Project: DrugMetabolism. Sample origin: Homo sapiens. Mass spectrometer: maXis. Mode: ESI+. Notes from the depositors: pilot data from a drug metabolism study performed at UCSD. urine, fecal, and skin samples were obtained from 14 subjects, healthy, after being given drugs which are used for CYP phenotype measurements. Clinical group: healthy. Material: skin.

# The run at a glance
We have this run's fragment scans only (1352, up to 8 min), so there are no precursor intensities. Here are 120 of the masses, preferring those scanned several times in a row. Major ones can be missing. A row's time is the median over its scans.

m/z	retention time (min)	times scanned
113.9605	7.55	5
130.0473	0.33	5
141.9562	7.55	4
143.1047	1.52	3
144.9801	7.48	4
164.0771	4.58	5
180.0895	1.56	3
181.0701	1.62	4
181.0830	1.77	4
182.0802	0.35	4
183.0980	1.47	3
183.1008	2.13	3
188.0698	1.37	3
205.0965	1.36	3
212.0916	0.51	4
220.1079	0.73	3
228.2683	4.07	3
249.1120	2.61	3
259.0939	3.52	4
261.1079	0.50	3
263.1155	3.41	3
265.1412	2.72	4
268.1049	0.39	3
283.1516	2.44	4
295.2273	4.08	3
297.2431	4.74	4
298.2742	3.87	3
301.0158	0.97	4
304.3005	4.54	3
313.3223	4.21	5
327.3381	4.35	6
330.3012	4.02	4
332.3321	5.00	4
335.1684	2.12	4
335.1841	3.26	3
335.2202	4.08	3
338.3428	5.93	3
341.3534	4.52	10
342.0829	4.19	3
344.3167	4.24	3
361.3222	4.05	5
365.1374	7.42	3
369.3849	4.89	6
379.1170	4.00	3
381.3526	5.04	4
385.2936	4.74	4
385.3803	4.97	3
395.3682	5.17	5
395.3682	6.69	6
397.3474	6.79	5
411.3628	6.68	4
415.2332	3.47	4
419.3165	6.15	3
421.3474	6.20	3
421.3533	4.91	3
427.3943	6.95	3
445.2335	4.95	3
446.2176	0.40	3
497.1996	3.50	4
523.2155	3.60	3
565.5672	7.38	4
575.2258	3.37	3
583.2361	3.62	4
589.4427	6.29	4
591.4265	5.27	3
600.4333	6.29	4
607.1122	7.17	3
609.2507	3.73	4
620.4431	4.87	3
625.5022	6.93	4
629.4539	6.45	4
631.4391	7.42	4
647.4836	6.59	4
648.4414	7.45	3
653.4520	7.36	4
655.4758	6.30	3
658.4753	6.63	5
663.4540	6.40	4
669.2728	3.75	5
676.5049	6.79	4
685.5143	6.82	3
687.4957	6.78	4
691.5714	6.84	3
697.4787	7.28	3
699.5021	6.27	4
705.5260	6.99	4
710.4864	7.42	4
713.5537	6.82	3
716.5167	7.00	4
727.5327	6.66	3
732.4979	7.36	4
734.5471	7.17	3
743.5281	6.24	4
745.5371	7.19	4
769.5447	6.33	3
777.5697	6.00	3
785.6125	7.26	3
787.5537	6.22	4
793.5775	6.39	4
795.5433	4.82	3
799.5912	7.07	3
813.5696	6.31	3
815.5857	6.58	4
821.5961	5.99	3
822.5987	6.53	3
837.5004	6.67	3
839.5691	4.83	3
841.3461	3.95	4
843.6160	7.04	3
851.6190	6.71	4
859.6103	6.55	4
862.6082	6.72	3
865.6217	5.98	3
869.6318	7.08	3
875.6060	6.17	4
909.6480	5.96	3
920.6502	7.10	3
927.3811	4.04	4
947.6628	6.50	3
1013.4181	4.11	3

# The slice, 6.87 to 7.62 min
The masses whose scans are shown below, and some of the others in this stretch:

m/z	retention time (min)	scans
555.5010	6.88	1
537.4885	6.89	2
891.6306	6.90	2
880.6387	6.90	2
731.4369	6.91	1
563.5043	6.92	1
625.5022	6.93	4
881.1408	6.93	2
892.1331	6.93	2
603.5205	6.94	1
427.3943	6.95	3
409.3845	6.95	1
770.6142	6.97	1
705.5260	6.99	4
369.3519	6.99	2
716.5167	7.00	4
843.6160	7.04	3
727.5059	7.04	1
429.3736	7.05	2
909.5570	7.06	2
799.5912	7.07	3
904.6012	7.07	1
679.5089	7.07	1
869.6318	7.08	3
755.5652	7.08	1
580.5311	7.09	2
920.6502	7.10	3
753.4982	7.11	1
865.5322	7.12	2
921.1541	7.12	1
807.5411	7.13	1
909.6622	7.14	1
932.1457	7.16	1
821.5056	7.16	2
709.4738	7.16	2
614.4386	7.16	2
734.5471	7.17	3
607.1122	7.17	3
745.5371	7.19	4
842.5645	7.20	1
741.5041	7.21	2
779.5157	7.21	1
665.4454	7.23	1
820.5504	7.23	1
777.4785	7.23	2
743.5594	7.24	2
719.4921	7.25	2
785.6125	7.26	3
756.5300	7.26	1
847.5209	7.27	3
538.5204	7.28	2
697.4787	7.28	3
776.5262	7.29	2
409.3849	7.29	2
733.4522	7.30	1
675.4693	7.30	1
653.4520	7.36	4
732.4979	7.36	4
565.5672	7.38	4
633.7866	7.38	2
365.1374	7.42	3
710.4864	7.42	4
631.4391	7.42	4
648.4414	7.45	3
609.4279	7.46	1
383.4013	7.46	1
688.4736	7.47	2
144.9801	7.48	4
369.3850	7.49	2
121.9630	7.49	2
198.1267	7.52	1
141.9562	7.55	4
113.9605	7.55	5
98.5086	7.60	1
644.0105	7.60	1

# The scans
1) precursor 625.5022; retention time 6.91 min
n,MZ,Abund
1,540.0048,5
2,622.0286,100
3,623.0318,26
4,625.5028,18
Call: Composition C35H70NaO7+; not identified further. Another ion of the same compound would help confirm this. Some main peaks are unassigned, so the spectrum may be mixed.

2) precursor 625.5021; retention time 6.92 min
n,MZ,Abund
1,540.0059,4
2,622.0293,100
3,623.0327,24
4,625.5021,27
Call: Composition C35H70NaO7+; not identified further. Another ion of the same compound would help confirm this. Some main peaks are unassigned, so the spectrum may be mixed.

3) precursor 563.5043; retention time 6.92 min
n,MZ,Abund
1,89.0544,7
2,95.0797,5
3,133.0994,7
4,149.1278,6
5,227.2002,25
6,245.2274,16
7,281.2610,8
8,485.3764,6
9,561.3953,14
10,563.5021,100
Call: Tentative composition C36H67O4+.

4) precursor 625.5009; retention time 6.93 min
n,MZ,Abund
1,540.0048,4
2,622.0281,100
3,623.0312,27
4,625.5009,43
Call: Composition C35H70NaO7+; not identified further. Another ion of the same compound would help confirm this. Some main peaks are unassigned, so the spectrum may be mixed.

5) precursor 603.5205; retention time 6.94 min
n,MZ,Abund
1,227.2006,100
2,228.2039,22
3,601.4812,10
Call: [M+H]+ of C35H70O7; a weak lead is CCCCCCCCCCCCCOCCOCCOCCOCCOCCOC(=O)CCCCCCCCCCC or something close to it. Class: Fatty Acyls.
Annotated peaks: 227.2006 C14H27O2+

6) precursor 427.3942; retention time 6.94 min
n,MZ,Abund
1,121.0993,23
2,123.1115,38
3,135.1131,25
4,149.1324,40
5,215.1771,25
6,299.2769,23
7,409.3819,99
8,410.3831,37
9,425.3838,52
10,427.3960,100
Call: Ion C30H51O+, likely [M+H]+ of C30H50O; structure open.

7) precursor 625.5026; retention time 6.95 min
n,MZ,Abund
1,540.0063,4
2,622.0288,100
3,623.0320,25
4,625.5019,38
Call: Comes out with scan 5, and together they fit one molecule, C35H70O7, as [M+H]+ there and [M+Na]+ here. That would make the ion C35H70NaO7+.

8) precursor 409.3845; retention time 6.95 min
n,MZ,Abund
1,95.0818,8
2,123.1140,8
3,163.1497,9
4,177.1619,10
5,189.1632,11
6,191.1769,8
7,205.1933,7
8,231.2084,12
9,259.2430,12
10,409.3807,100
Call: Comes out with scan 6, and the two masses fit one molecule, C30H50O, as [M+H]+ there and [M+H-H2O]+ here. The ion is then C30H49+.

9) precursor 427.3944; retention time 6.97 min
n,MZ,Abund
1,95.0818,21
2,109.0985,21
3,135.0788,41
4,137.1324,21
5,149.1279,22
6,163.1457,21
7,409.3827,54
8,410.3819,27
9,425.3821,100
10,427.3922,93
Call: Composition C30H51O+; not identified further.

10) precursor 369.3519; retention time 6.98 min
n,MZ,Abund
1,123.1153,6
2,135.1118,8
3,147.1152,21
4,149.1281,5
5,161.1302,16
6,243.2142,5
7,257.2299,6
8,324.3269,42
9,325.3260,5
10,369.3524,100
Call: Tentative composition C27H45+. A better scan would help confirm this.

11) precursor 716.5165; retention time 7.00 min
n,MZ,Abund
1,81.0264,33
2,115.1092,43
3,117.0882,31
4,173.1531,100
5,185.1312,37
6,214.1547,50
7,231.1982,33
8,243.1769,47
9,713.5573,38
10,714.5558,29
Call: Tentative composition C35H74NO13+. This spectrum alone may not be enough to confirm it.
Annotated peaks: 173.1531 C10H21O2+; 185.1312 C14H17+

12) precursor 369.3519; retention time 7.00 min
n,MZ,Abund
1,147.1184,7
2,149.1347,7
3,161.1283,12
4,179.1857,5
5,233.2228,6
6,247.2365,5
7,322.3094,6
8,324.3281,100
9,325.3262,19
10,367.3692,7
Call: Composition C27H45+; not identified further. A better scan would help confirm this.

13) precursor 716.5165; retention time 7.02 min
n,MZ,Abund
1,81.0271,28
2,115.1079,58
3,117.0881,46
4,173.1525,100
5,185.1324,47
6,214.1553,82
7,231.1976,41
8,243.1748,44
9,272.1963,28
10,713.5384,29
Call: Tentative composition C35H74NO13+. This spectrum alone may not be enough to confirm it.
Annotated peaks: 173.1525 C10H21O2+; 185.1324 C14H17+; 243.1748 C17H23O+

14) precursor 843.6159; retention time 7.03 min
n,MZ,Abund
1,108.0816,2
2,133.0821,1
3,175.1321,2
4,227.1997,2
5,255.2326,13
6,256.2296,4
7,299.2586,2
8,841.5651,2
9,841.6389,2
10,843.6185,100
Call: Fragments with one fitting formula: 108.0816 C7H10N+.

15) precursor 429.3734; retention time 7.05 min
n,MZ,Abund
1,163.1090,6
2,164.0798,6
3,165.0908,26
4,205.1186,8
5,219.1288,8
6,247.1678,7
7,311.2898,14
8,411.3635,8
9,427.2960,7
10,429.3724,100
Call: Tentative composition C29H49O2+.

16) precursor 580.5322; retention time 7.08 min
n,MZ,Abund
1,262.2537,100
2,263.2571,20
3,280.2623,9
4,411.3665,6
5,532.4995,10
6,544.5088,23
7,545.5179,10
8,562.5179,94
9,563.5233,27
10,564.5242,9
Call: A weak lead: Cer 36:2;O3, C36H69NO4, [M+H]+.
Annotated peaks: 262.2537 C18H32N+; 280.2623 C18H34NO+; 544.5088 C36H66NO2+ loss of 2 H2O; 562.5179 C36H68NO3+ loss of H2O

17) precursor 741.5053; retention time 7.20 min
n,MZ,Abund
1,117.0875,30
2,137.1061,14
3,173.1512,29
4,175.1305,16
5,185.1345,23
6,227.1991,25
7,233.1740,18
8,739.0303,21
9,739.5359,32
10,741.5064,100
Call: No confident match or formula.

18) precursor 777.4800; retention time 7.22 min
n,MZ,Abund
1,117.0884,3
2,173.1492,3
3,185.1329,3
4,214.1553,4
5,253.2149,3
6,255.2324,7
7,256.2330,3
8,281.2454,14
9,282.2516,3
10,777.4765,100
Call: Unassigned.

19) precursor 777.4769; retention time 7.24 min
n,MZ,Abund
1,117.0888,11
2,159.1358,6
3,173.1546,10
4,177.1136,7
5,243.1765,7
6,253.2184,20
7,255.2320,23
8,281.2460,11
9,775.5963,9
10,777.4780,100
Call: Fragments with one fitting formula: 173.1546 C10H21O2+.

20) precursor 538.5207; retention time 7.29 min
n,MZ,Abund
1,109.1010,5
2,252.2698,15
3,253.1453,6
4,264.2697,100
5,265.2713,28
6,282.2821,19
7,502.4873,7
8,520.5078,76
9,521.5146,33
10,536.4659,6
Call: A weak lead: Cer 34:1;O2, C34H67NO3, [M+H]+.
Annotated peaks: 109.1010 C8H13+; 252.2698 C17H34N+; 264.2697 C18H34N+; 520.5078 C34H66NO2+ loss of H2O

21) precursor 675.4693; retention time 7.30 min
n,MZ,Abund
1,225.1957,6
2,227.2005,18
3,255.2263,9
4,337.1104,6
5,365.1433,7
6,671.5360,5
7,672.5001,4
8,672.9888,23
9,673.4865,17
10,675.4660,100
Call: No confident match or formula.

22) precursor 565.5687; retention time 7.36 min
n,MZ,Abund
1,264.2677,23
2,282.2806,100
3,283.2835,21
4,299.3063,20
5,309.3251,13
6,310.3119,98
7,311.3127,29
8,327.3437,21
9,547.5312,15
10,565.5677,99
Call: [M+H]+ of C36H72N2O2; a weak lead is N-[2-(hexadecanoylamino)ethyl]octadecanamide, CCCCCCCCCCCCCCCCCC(=O)NCCNC(=O)CCCCCCCCCCCCCCC or something close to it. A better scan would help confirm this.
Annotated peaks: 264.2677 C18H34N+; 282.2806 C18H36NO+; 299.3063 C18H39N2O+; 309.3251 C20H41N2+; 310.3119 C20H40NO+; 565.5677 C36H73N2O2+ (precursor)

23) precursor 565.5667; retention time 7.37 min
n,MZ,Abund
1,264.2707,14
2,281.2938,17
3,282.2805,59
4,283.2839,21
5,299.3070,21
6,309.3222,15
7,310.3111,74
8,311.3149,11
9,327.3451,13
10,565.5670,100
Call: [M+H]+ of C36H72N2O2; probably N-[2-(hexadecanoylamino)ethyl]octadecanamide, CCCCCCCCCCCCCCCCCC(=O)NCCNC(=O)CCCCCCCCCCCCCCC or a near isomer. Class: Fatty Acyls.
Annotated peaks: 281.2938 C18H37N2+; 282.2805 C18H36NO+; 299.3070 C18H39N2O+; 309.3222 C20H41N2+; 310.3111 C20H40NO+; 565.5670 C36H73N2O2+ (precursor)

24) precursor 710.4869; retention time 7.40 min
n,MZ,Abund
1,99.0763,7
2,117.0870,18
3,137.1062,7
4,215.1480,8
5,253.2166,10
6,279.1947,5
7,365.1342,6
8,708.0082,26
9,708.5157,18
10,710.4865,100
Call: No annotation.

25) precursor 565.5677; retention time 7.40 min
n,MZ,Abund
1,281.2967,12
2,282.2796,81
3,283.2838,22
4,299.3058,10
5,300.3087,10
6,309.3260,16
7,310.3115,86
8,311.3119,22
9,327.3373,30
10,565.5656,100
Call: [M+H]+ of C36H72N2O2; probably N-[2-(hexadecanoylamino)ethyl]octadecanamide, CCCCCCCCCCCCCCCCCC(=O)NCCNC(=O)CCCCCCCCCCCCCCC or a near isomer.
Annotated peaks: 281.2967 C18H37N2+; 282.2796 C18H36NO+; 299.3058 C18H39N2O+; 309.3260 C20H41N2+; 310.3115 C20H40NO+; 327.3373 C20H43N2O+; 565.5656 C36H73N2O2+ (precursor)

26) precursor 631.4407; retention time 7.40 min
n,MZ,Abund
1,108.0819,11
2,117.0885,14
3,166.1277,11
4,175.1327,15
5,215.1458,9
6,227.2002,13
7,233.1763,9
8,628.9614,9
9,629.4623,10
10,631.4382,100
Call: Fragments with one fitting formula: 108.0819 C7H10N+.

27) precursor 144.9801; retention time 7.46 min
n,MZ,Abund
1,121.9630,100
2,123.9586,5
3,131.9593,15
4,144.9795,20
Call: Likely inorganic or metal-containing ion. A better scan would help confirm this.

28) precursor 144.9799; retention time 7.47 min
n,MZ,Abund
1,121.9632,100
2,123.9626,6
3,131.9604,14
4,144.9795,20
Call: Likely inorganic or metal-containing ion. A better scan would help confirm this.

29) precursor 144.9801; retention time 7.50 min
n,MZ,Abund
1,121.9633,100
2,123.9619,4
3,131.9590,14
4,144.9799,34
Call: Likely inorganic or metal-containing ion. A better scan would help confirm this.

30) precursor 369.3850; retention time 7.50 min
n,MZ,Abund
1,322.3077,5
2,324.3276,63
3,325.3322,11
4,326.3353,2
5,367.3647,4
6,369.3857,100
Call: [M+H]+ of C23H48N2O; a weak lead is Stearamidopropyl dimethylamine, CCCCCCCCCCCCCCCCCC(=O)NCCCN(C)C or something close to it. A better scan would help confirm this.
Annotated peaks: 324.3276 C21H42NO+ loss of C2H7N; 369.3857 C23H49N2O+ (precursor)

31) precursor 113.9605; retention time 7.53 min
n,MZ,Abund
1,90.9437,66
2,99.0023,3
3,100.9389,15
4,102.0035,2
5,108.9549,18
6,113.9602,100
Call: Likely inorganic or metal-containing ion.

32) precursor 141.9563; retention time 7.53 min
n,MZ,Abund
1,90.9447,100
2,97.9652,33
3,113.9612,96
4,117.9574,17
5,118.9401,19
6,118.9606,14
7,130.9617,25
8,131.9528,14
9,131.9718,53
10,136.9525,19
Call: Likely inorganic or metal-containing ion.

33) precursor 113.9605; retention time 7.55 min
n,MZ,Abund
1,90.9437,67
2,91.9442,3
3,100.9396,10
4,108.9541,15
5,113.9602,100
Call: Likely inorganic or metal-containing ion.

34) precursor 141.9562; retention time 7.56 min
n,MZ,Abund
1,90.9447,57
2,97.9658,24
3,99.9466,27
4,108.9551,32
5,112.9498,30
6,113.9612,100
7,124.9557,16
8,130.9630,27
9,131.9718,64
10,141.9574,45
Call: Likely inorganic or metal-containing ion.

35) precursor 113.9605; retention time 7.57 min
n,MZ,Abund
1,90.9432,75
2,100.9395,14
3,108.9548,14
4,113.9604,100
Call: Likely inorganic or metal-containing ion.

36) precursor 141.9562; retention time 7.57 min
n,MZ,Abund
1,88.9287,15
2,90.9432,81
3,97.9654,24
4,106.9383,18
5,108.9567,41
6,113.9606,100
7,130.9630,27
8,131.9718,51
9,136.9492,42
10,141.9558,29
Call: Likely inorganic or metal-containing ion.

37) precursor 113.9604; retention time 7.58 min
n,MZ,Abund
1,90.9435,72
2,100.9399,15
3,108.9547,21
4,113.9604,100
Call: Likely inorganic or metal-containing ion.

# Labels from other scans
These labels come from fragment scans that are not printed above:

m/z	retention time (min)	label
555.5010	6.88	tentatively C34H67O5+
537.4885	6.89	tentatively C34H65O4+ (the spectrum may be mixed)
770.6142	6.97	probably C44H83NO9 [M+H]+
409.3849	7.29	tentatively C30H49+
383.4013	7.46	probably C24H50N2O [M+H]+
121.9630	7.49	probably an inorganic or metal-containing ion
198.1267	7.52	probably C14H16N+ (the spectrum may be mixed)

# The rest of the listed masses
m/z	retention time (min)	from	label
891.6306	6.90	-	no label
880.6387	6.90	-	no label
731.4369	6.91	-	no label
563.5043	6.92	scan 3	tentatively C36H67O4+
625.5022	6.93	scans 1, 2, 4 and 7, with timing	probably [M+Na]+ of the molecule that gives 603.5205 (C35H70O7), usually a lab contaminant
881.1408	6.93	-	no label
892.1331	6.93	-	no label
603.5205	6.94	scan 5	tentatively CCCCCCCCCCCCCOCCOCCOCCOCCOCCOC(=O)CCCCCCCCCCC or an isomer, C35H70O7 [M+H]+, usually a lab contaminant
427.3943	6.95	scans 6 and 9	probably C30H50O [M+H]+
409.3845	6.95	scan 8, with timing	probably [M+H-H2O]+ of the molecule that gives 427.3943 (C30H50O)
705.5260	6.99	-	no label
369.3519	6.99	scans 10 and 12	tentatively C27H45+
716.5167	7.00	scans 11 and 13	tentatively C35H74NO13+
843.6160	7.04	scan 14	no label
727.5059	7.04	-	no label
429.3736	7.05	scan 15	tentatively C29H49O2+
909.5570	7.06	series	likely a PEG-type polymer or detergent, one of a series with steps of C2H4O
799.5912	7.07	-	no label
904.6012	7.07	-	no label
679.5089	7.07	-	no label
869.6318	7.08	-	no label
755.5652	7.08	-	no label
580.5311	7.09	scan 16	tentatively Cer 36:2;O3, C36H69NO4 [M+H]+
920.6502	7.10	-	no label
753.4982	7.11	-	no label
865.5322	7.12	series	likely a PEG-type polymer or detergent, one of a series with steps of C2H4O
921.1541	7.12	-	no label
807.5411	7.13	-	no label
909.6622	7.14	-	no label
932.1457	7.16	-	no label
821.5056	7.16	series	likely a PEG-type polymer or detergent, one of a series with steps of C2H4O
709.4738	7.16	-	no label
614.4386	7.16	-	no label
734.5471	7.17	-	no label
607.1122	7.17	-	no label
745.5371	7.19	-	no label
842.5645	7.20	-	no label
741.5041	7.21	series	likely a PEG-type polymer or detergent, one of a series with steps of C2H4O
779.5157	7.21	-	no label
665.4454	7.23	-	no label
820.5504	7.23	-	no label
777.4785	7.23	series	likely a PEG-type polymer or detergent, one of a series with steps of C2H4O
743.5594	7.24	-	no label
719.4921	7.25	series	likely a PEG-type polymer or detergent, one of a series with steps of C2H4O
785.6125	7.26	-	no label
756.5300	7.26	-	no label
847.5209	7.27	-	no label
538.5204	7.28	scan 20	tentatively Cer 34:1;O2, C34H67NO3 [M+H]+
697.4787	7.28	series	likely a PEG-type polymer or detergent, one of a series with steps of C2H4O
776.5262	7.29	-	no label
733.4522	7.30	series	likely a PEG-type polymer or detergent, one of a series with steps of C2H4O
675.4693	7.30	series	likely a PEG-type polymer or detergent, one of a series with steps of C2H4O
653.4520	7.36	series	likely a PEG-type polymer or detergent, one of a series with steps of C2H4O
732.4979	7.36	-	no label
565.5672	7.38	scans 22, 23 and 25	likely N-[2-(hexadecanoylamino)ethyl]octadecanamide or an isomer, C36H72N2O2 [M+H]+, usually a lab contaminant
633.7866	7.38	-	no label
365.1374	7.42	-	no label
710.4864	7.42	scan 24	no label
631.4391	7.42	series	likely a PEG-type polymer or detergent, one of a series with steps of C2H4O
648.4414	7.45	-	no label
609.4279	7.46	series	likely a PEG-type polymer or detergent, one of a series with steps of C2H4O
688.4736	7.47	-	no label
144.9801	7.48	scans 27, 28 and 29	probably an inorganic or metal-containing ion
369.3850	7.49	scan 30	tentatively Stearamidopropyl dimethylamine or an isomer, C23H48N2O [M+H]+, usually a lab contaminant
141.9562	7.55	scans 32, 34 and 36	probably an inorganic or metal-containing ion
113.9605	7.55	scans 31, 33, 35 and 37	probably an inorganic or metal-containing ion
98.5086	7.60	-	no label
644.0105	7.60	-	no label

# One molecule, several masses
- At 6.94 min, 2 masses probably come from one molecule, tentatively CCCCCCCCCCCCCOCCOCCOCCOCCOCCOC(=O)CCCCCCCCCCC or an isomer (C35H70O7), usually a lab contaminant: 603.5205 [M+H]+ and 625.5022 [M+Na]+.
- At 6.95 min, 2 masses probably come from one molecule, C30H50O: 427.3943 [M+H]+ and 409.3845 [M+H-H2O]+.